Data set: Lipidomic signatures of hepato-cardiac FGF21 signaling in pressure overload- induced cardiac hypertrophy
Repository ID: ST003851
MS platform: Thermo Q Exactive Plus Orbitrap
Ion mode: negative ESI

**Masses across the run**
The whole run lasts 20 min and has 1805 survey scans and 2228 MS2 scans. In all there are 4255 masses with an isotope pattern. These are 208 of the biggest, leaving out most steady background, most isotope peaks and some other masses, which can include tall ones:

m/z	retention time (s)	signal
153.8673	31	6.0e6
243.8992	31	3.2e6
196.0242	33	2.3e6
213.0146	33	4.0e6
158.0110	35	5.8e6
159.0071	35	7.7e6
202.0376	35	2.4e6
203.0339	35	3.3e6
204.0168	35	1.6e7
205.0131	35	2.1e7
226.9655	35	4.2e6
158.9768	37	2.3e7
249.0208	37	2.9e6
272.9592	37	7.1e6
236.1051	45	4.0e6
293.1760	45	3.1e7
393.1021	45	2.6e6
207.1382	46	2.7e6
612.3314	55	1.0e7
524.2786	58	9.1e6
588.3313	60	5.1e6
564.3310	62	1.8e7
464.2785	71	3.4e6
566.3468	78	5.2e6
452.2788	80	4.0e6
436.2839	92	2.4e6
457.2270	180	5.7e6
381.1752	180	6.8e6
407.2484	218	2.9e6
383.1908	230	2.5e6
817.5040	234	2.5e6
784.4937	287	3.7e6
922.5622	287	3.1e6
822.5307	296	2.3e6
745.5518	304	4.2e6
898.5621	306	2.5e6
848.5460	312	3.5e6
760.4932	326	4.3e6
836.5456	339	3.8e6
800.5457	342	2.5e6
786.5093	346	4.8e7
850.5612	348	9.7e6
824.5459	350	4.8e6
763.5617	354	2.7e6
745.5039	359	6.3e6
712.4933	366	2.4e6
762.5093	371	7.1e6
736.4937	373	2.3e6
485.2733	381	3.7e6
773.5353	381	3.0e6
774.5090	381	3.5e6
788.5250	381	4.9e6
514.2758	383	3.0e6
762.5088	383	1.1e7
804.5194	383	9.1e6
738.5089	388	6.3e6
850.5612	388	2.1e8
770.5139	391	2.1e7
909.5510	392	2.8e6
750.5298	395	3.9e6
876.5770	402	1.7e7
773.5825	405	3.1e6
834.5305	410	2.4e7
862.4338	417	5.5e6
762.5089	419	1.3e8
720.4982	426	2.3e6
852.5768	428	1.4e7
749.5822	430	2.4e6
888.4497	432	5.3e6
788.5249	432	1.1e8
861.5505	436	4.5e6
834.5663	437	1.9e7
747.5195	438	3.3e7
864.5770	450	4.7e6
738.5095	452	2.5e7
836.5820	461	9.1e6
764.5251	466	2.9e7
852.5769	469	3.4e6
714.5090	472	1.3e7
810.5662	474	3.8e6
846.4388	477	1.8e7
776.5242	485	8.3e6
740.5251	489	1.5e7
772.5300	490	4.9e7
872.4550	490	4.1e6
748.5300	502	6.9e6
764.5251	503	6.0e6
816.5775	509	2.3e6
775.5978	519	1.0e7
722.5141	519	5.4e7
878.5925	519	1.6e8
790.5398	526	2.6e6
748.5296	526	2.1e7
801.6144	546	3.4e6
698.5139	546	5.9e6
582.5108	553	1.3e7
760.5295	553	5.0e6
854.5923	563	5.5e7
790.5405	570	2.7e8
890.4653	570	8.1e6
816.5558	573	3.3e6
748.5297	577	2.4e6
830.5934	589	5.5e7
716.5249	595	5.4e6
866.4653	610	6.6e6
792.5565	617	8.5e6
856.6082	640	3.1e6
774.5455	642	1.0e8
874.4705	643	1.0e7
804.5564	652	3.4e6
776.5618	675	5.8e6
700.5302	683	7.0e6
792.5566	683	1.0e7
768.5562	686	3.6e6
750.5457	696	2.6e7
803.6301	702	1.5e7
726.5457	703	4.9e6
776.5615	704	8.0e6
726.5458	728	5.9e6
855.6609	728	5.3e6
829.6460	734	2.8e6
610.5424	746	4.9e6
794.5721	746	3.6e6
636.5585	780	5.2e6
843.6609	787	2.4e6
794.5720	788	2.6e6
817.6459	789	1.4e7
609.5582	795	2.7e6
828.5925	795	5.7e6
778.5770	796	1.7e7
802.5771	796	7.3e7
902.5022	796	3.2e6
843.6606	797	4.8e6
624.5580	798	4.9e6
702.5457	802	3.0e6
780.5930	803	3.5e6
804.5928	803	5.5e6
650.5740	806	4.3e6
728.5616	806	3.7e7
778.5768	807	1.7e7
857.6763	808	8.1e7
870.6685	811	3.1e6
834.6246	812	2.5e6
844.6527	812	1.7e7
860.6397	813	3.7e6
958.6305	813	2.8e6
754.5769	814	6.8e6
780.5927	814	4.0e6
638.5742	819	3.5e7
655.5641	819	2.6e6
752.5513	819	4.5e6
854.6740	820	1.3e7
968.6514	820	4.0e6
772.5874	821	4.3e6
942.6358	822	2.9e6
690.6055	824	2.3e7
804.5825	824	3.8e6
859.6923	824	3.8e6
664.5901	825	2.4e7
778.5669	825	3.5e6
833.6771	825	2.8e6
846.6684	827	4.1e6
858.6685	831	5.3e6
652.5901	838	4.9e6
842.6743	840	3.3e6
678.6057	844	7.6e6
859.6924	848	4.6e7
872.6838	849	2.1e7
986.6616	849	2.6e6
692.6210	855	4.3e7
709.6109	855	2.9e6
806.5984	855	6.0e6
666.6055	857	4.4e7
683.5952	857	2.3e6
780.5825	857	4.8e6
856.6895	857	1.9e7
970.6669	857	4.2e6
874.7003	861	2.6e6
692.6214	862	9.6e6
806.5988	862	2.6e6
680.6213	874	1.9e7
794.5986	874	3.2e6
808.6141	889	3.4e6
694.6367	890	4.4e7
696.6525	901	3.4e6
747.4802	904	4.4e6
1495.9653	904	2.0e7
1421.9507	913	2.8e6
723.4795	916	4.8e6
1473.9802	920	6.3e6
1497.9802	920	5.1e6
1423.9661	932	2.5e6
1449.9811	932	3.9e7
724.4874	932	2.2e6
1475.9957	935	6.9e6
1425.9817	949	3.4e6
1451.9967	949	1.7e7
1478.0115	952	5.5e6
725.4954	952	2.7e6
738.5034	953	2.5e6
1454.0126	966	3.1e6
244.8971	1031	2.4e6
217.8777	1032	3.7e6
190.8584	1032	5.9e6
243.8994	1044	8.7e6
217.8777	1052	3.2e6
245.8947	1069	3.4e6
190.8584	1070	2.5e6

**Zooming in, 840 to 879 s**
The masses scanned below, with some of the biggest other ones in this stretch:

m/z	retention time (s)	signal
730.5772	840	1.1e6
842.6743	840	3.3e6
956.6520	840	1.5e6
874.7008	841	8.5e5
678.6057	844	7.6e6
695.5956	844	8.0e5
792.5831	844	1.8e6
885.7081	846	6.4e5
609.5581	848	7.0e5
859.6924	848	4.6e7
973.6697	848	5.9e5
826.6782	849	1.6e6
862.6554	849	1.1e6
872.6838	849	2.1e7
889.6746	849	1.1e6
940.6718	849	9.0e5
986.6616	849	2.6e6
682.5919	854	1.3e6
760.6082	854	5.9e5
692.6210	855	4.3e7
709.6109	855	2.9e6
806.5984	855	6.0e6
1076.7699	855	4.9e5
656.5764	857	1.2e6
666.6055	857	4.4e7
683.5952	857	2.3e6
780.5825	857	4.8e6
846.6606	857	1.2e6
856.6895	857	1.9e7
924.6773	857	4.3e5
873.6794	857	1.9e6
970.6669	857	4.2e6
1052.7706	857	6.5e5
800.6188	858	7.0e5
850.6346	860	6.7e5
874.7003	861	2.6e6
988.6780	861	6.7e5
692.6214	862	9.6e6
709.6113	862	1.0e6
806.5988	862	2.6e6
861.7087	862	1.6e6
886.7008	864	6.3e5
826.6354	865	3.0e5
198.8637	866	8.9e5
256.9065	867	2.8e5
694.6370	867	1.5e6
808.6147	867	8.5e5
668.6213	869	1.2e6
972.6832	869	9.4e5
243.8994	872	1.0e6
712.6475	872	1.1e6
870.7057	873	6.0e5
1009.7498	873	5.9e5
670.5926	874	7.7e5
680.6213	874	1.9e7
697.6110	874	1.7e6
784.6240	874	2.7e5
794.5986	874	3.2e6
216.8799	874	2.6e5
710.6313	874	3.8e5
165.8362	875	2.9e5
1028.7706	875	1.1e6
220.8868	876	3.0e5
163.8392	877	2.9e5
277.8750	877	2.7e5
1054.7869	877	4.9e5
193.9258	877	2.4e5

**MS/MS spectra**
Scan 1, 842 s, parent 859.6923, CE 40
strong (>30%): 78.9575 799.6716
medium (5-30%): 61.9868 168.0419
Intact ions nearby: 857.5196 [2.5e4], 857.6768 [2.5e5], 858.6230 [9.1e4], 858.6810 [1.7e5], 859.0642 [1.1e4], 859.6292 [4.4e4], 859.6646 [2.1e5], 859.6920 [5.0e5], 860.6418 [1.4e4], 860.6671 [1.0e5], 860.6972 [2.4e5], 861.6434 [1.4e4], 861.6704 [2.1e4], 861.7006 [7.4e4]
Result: SM 42:1;O2, C47H95N2O6P, [M+HCOO]-; sphingomyelin by its class-specific fragments.
Annotated peaks: m/z 168.0419 C8H8O4-•

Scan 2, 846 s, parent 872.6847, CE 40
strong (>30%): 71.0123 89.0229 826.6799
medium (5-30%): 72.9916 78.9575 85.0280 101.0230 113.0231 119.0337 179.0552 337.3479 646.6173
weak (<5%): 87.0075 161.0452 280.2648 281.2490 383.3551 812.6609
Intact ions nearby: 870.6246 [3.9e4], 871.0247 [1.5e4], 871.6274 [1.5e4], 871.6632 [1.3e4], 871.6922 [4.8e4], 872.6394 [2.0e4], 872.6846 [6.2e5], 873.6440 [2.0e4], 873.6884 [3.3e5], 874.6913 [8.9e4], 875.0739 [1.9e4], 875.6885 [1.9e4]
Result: Ion formula C49H94NO11-; adduct and structure open.

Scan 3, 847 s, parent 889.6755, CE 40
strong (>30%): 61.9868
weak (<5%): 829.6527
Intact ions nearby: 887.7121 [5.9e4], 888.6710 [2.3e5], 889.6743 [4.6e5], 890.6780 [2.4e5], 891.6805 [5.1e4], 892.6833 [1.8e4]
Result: Comes out with scan 2, and the two masses fit one molecule, C48H93NO9, as [M+HCOO]- there and [M+NO3]- here. Going by this scan only: Ion formula probably C49H95NO10P-. What was isolated is the M+1 isotope of that ion.

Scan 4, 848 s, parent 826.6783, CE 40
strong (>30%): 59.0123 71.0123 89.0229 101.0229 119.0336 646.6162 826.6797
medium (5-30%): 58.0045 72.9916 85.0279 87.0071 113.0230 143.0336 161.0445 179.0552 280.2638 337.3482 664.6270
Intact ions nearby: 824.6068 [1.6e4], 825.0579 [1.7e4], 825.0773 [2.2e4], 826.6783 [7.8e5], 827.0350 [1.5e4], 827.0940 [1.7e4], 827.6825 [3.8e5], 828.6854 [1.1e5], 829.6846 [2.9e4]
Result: Elutes with scan 2, and the two masses fit one molecule, C48H93NO9, as [M+HCOO]- there and [M-H]- here. That would make the ion C48H92NO9-.

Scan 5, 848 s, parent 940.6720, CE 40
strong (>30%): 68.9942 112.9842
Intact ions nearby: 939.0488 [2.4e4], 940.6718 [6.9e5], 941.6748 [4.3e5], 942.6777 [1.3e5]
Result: Appears at about the same time as scan 2, and together they fit one molecule, C48H93NO9, as [M+HCOO]- there and [M+HCOO+HCOONa]- here. So this ion is probably C50H95NNaO13-.

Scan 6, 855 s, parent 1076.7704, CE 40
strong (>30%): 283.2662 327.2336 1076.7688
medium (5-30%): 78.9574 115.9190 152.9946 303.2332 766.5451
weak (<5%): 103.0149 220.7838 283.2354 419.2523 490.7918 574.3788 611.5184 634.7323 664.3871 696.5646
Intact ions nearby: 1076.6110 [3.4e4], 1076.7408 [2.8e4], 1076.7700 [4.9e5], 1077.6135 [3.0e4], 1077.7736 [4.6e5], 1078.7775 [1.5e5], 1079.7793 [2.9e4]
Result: C65H107NO9P-; most likely C65H108NO9P as [M-H]-. No structure assigned.

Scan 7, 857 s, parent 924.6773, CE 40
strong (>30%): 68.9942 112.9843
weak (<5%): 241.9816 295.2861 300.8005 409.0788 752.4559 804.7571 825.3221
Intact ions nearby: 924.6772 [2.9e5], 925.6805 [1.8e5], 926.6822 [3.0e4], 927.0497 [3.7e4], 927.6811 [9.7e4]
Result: Ion formula C50H95NNaO12-; adduct and structure open. This ion alone may not settle the call.

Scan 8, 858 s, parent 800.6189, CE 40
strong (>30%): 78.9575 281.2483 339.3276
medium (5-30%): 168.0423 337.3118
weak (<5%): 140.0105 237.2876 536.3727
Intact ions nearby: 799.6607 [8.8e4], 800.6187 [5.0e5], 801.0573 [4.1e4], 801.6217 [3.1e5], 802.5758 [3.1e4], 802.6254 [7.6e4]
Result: [M-H]- of PE 18:1_22:0, C45H88NO8P (rule-based lipid annotation).
Annotated peaks: m/z 168.0423 C4H11NO4P-; m/z 281.2483 C18H33O2-; m/z 337.3118 C22H41O2-; m/z 339.3276 C22H43O2-; m/z 536.3727 C27H55NO7P-

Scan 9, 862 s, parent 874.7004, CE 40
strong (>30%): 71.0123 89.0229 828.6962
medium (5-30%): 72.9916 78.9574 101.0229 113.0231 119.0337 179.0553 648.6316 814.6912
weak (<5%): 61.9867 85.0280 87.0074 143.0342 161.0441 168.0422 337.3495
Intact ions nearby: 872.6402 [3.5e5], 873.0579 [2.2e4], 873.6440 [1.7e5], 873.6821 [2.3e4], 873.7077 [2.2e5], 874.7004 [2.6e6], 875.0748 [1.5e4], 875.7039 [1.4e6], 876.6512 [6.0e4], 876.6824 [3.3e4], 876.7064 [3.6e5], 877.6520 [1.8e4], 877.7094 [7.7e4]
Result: Ion formula C49H96NO11-; adduct and structure open.

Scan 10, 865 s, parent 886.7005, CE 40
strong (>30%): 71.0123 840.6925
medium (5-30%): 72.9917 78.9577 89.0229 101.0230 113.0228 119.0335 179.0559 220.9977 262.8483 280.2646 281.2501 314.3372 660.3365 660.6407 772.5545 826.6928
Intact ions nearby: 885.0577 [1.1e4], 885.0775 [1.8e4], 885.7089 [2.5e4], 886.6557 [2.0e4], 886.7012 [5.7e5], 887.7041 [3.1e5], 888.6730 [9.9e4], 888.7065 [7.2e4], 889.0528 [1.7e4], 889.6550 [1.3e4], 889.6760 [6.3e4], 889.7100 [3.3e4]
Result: Ion formula C50H96NO11-; adduct and structure open.
Annotated peaks: m/z 179.0559 C6H11O6-; m/z 280.2646 C18H34NO-; m/z 840.6925 C49H94NO9- loss of CH2O2

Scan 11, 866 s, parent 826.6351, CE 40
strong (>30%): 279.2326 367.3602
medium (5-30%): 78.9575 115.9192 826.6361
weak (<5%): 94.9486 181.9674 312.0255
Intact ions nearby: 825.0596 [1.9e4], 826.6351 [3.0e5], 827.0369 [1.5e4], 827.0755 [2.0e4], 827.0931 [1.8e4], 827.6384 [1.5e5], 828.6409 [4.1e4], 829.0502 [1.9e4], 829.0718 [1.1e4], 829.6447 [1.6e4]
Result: C47H89NO8P-; most likely C47H90NO8P as [M-H]-. No structure assigned. Likely class: Glycerophospholipids. This scan alone may not settle the call.
Annotated peaks: m/z 279.2326 C18H31O2-; m/z 826.6361 precursor

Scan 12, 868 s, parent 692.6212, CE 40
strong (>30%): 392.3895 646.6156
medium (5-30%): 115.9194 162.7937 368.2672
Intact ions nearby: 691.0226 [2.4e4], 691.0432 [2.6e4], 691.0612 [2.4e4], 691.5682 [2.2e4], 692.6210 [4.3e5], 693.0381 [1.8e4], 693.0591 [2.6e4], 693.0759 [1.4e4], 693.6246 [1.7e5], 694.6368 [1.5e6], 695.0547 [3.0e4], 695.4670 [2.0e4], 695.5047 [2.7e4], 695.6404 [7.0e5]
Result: Ion formula C43H82NO5-; adduct and structure open.
Annotated peaks: m/z 392.3895 C26H50NO-; m/z 646.6156 C42H80NO3- loss of CH2O2

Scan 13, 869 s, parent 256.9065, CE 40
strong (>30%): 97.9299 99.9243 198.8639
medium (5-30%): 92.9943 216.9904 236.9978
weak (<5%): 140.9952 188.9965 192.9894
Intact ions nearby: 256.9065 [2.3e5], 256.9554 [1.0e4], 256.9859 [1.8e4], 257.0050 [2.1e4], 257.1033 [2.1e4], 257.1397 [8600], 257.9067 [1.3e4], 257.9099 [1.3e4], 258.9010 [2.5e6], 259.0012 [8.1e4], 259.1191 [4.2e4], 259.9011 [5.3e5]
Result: Likely inorganic or metal-containing ion.

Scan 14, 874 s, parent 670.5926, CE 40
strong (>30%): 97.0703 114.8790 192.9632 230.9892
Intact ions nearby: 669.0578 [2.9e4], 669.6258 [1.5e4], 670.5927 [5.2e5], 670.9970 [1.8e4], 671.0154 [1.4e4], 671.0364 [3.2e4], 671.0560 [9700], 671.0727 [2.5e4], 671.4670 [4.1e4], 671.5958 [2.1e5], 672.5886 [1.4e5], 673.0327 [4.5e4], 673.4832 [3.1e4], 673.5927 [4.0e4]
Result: Ion formula probably C41H81ClNO3-. This ion alone may not settle the call. Much of the strong signal is not assigned to this ion.

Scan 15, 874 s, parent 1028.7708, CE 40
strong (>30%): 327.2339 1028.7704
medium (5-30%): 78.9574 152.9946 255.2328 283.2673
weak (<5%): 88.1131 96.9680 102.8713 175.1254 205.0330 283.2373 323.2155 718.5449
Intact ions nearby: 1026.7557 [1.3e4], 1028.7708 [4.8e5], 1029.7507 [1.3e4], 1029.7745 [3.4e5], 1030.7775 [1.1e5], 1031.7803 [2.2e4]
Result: C61H107NO9P-; most likely C61H108NO9P as [M-H]-. No structure assigned.

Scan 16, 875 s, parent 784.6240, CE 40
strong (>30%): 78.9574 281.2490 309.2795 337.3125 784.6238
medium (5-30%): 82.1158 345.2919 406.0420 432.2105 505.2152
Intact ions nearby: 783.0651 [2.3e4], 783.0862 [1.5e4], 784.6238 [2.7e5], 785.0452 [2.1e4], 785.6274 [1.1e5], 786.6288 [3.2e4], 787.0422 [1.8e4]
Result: Ion formula C45H87NO7P-; adduct and structure open.

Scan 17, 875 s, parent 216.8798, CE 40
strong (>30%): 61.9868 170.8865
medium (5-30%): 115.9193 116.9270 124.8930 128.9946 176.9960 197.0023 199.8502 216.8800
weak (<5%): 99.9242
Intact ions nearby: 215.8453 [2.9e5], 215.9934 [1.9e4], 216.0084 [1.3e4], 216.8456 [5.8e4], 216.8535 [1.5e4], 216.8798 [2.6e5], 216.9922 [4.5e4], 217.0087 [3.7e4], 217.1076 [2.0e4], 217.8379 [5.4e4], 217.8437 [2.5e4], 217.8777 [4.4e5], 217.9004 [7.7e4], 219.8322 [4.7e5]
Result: Likely inorganic or metal-containing ion.

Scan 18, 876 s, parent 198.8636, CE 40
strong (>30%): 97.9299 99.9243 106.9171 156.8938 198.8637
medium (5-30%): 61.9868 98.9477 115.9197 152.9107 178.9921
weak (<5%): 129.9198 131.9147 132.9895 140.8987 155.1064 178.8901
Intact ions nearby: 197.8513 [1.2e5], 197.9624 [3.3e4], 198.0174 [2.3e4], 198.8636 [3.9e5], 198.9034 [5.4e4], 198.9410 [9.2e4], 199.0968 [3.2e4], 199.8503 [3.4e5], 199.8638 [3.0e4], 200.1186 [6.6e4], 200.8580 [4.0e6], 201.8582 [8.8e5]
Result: Likely inorganic or metal-containing ion.

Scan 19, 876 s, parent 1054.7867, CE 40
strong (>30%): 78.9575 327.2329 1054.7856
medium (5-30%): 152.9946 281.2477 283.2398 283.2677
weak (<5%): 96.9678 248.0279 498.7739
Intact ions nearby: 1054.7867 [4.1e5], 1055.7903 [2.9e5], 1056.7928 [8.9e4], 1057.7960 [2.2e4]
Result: C63H109NO9P-; most likely C63H110NO9P as [M-H]-. No structure assigned.

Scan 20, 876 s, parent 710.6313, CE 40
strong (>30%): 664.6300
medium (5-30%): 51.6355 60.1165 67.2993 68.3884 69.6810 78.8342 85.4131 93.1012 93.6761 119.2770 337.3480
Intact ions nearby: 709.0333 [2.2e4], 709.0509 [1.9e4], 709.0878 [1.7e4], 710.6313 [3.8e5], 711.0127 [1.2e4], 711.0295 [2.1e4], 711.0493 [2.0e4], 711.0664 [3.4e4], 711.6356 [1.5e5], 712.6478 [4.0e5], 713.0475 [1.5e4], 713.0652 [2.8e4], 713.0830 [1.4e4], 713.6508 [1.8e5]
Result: Ion formula C43H84NO6-; adduct and structure open.

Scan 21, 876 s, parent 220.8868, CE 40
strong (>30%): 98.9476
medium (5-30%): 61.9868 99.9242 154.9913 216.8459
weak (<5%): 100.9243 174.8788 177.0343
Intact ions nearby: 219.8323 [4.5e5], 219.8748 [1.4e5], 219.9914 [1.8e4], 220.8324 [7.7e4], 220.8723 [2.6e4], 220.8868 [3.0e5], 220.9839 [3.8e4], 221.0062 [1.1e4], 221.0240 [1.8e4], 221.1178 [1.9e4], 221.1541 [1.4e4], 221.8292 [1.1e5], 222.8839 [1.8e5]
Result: Likely inorganic or metal-containing ion.

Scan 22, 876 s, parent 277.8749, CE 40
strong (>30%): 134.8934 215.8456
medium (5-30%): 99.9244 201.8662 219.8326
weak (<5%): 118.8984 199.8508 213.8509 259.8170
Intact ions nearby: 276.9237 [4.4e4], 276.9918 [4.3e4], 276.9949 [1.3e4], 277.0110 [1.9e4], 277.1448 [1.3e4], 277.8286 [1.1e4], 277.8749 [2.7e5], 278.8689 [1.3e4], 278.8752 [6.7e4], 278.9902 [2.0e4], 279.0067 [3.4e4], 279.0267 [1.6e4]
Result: Likely inorganic or metal-containing ion.

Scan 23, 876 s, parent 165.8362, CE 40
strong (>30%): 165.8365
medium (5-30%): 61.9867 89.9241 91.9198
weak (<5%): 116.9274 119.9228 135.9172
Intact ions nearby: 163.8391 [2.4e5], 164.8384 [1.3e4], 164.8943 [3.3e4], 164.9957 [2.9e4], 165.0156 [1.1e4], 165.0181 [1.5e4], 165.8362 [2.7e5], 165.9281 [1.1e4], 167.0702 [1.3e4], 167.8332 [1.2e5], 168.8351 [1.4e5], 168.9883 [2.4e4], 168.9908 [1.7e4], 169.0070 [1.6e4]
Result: Likely inorganic or metal-containing ion.

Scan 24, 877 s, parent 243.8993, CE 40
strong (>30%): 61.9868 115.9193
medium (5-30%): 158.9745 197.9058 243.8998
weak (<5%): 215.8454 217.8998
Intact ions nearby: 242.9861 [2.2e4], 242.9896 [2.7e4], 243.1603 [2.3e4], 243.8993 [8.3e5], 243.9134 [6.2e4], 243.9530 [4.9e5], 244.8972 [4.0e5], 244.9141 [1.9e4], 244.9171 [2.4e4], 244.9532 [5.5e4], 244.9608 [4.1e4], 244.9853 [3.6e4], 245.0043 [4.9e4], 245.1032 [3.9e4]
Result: Likely inorganic or metal-containing ion. This scan alone may not settle the call.

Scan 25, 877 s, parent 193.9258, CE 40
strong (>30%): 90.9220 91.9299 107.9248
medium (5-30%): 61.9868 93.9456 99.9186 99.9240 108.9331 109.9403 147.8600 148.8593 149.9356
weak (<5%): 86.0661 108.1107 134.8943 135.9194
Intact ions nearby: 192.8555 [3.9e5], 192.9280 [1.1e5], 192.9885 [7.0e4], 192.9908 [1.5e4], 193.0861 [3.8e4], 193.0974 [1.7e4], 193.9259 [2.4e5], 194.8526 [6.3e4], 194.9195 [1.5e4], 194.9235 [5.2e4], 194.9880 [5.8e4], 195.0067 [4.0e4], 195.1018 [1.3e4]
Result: Likely inorganic or metal-containing ion.

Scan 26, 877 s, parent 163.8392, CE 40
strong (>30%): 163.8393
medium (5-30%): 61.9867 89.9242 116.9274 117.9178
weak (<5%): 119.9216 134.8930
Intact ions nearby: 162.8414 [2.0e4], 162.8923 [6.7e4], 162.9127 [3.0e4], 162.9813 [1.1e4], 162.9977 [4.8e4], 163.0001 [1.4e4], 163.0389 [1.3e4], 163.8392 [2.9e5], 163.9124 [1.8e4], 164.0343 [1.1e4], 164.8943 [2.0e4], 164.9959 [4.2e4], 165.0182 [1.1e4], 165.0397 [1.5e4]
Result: Likely inorganic or metal-containing ion.

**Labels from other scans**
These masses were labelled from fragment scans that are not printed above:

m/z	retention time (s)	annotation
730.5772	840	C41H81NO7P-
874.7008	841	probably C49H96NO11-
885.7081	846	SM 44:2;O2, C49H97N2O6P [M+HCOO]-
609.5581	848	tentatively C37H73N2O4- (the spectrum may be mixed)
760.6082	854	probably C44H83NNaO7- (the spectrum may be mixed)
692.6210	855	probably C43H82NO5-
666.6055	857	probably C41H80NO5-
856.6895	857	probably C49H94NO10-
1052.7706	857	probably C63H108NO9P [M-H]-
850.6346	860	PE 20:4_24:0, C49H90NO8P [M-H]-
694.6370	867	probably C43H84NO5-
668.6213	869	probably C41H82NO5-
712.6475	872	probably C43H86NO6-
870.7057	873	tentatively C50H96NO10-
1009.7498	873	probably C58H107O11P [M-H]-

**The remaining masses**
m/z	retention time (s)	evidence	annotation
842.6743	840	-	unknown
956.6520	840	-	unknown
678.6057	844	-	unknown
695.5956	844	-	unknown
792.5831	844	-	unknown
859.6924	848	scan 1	SM 42:1;O2, C47H95N2O6P [M+HCOO]-
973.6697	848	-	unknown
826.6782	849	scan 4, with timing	probably [M-H]- of the molecule that gives 872.6838 (C48H93NO9)
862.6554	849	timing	probably [M+Cl]- of the molecule that gives 872.6838 (C48H93NO9)
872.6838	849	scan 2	probably C49H94NO11-, which with 826.6782, 862.6554, 889.6746 and 940.6718 fits [M+HCOO]- of C48H93NO9
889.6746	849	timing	probably [M+NO3]- of the molecule that gives 872.6838 (C48H93NO9)
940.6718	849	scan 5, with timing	probably [M+HCOO+HCOONa]- of the molecule that gives 872.6838 (C48H93NO9)
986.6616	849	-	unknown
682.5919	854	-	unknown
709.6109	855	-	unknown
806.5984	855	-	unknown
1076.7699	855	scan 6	probably C65H108NO9P [M-H]-
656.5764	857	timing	probably [M+Cl]- of the molecule that gives 666.6055 (C40H79NO3)
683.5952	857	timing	probably [M+NO3]- of the molecule that gives 666.6055 (C40H79NO3)
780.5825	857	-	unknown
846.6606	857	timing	probably [M+Cl]- of the molecule that gives 856.6895 (C48H93NO8)
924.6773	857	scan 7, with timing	probably [M+HCOO+HCOONa]- of the molecule that gives 856.6895 (C48H93NO8)
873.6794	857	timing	probably [M+NO3]- of the molecule that gives 856.6895 (C48H93NO8)
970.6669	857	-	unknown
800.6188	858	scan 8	PE 18:1_22:0, C45H88NO8P [M-H]-
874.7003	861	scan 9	probably C49H96NO11-
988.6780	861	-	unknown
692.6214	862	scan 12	C43H82NO5-
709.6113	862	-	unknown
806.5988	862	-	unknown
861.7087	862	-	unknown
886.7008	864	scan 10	C50H96NO11-
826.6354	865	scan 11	probably C47H90NO8P [M-H]-
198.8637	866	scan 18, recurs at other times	probably an inorganic or metal-containing ion (perhaps background, or a peak's tail)
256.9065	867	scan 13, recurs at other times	probably an inorganic or metal-containing ion (perhaps background, or a peak's tail)
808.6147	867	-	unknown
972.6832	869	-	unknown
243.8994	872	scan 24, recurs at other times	probably an inorganic or metal-containing ion (perhaps background, or a peak's tail)
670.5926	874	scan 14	tentatively C41H81ClNO3- (the spectrum may be mixed), which with 680.6213 and 697.6110 fits [M+Cl]- of C41H81NO3
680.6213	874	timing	probably [M+HCOO]- of the molecule that gives 670.5926 (tentatively C41H81NO3)
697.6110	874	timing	probably [M+NO3]- of the molecule that gives 670.5926 (tentatively C41H81NO3)
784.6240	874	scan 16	probably C45H87NO7P-
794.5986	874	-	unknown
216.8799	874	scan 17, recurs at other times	probably an inorganic or metal-containing ion (perhaps background, or a peak's tail)
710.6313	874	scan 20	probably C43H84NO6-
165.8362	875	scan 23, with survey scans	probably an isotope peak of 163.8392
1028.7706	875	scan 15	probably C61H108NO9P [M-H]-
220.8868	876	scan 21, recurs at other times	probably an inorganic or metal-containing ion (perhaps background, or a peak's tail)
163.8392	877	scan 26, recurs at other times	probably an inorganic or metal-containing ion (perhaps background, or a peak's tail)
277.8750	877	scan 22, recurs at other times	probably an inorganic or metal-containing ion (perhaps background, or a peak's tail)
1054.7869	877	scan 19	probably C63H110NO9P [M-H]-
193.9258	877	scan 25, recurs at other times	probably an inorganic or metal-containing ion (perhaps background, or a peak's tail)

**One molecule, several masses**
- At 849 s, 5 masses probably come from one molecule, C48H93NO9: 872.6838 [M+HCOO]-, 826.6782 [M-H]-, 862.6554 [M+Cl]-, 889.6746 [M+NO3]- and 940.6718 [M+HCOO+HCOONa]-.
- At 857 s, 3 masses probably come from one molecule, C40H79NO3: 666.6055 [M+HCOO]-, 656.5764 [M+Cl]- and 683.5952 [M+NO3]-.
- At 857 s, 4 masses probably come from one molecule, C48H93NO8: 856.6895 [M+HCOO]-, 846.6606 [M+Cl]-, 873.6794 [M+NO3]- and 924.6773 [M+HCOO+HCOONa]-.
- At 874 s, 3 masses probably come from one molecule, C41H81NO3: 670.5926 [M+Cl]-, 680.6213 [M+HCOO]- and 697.6110 [M+NO3]-.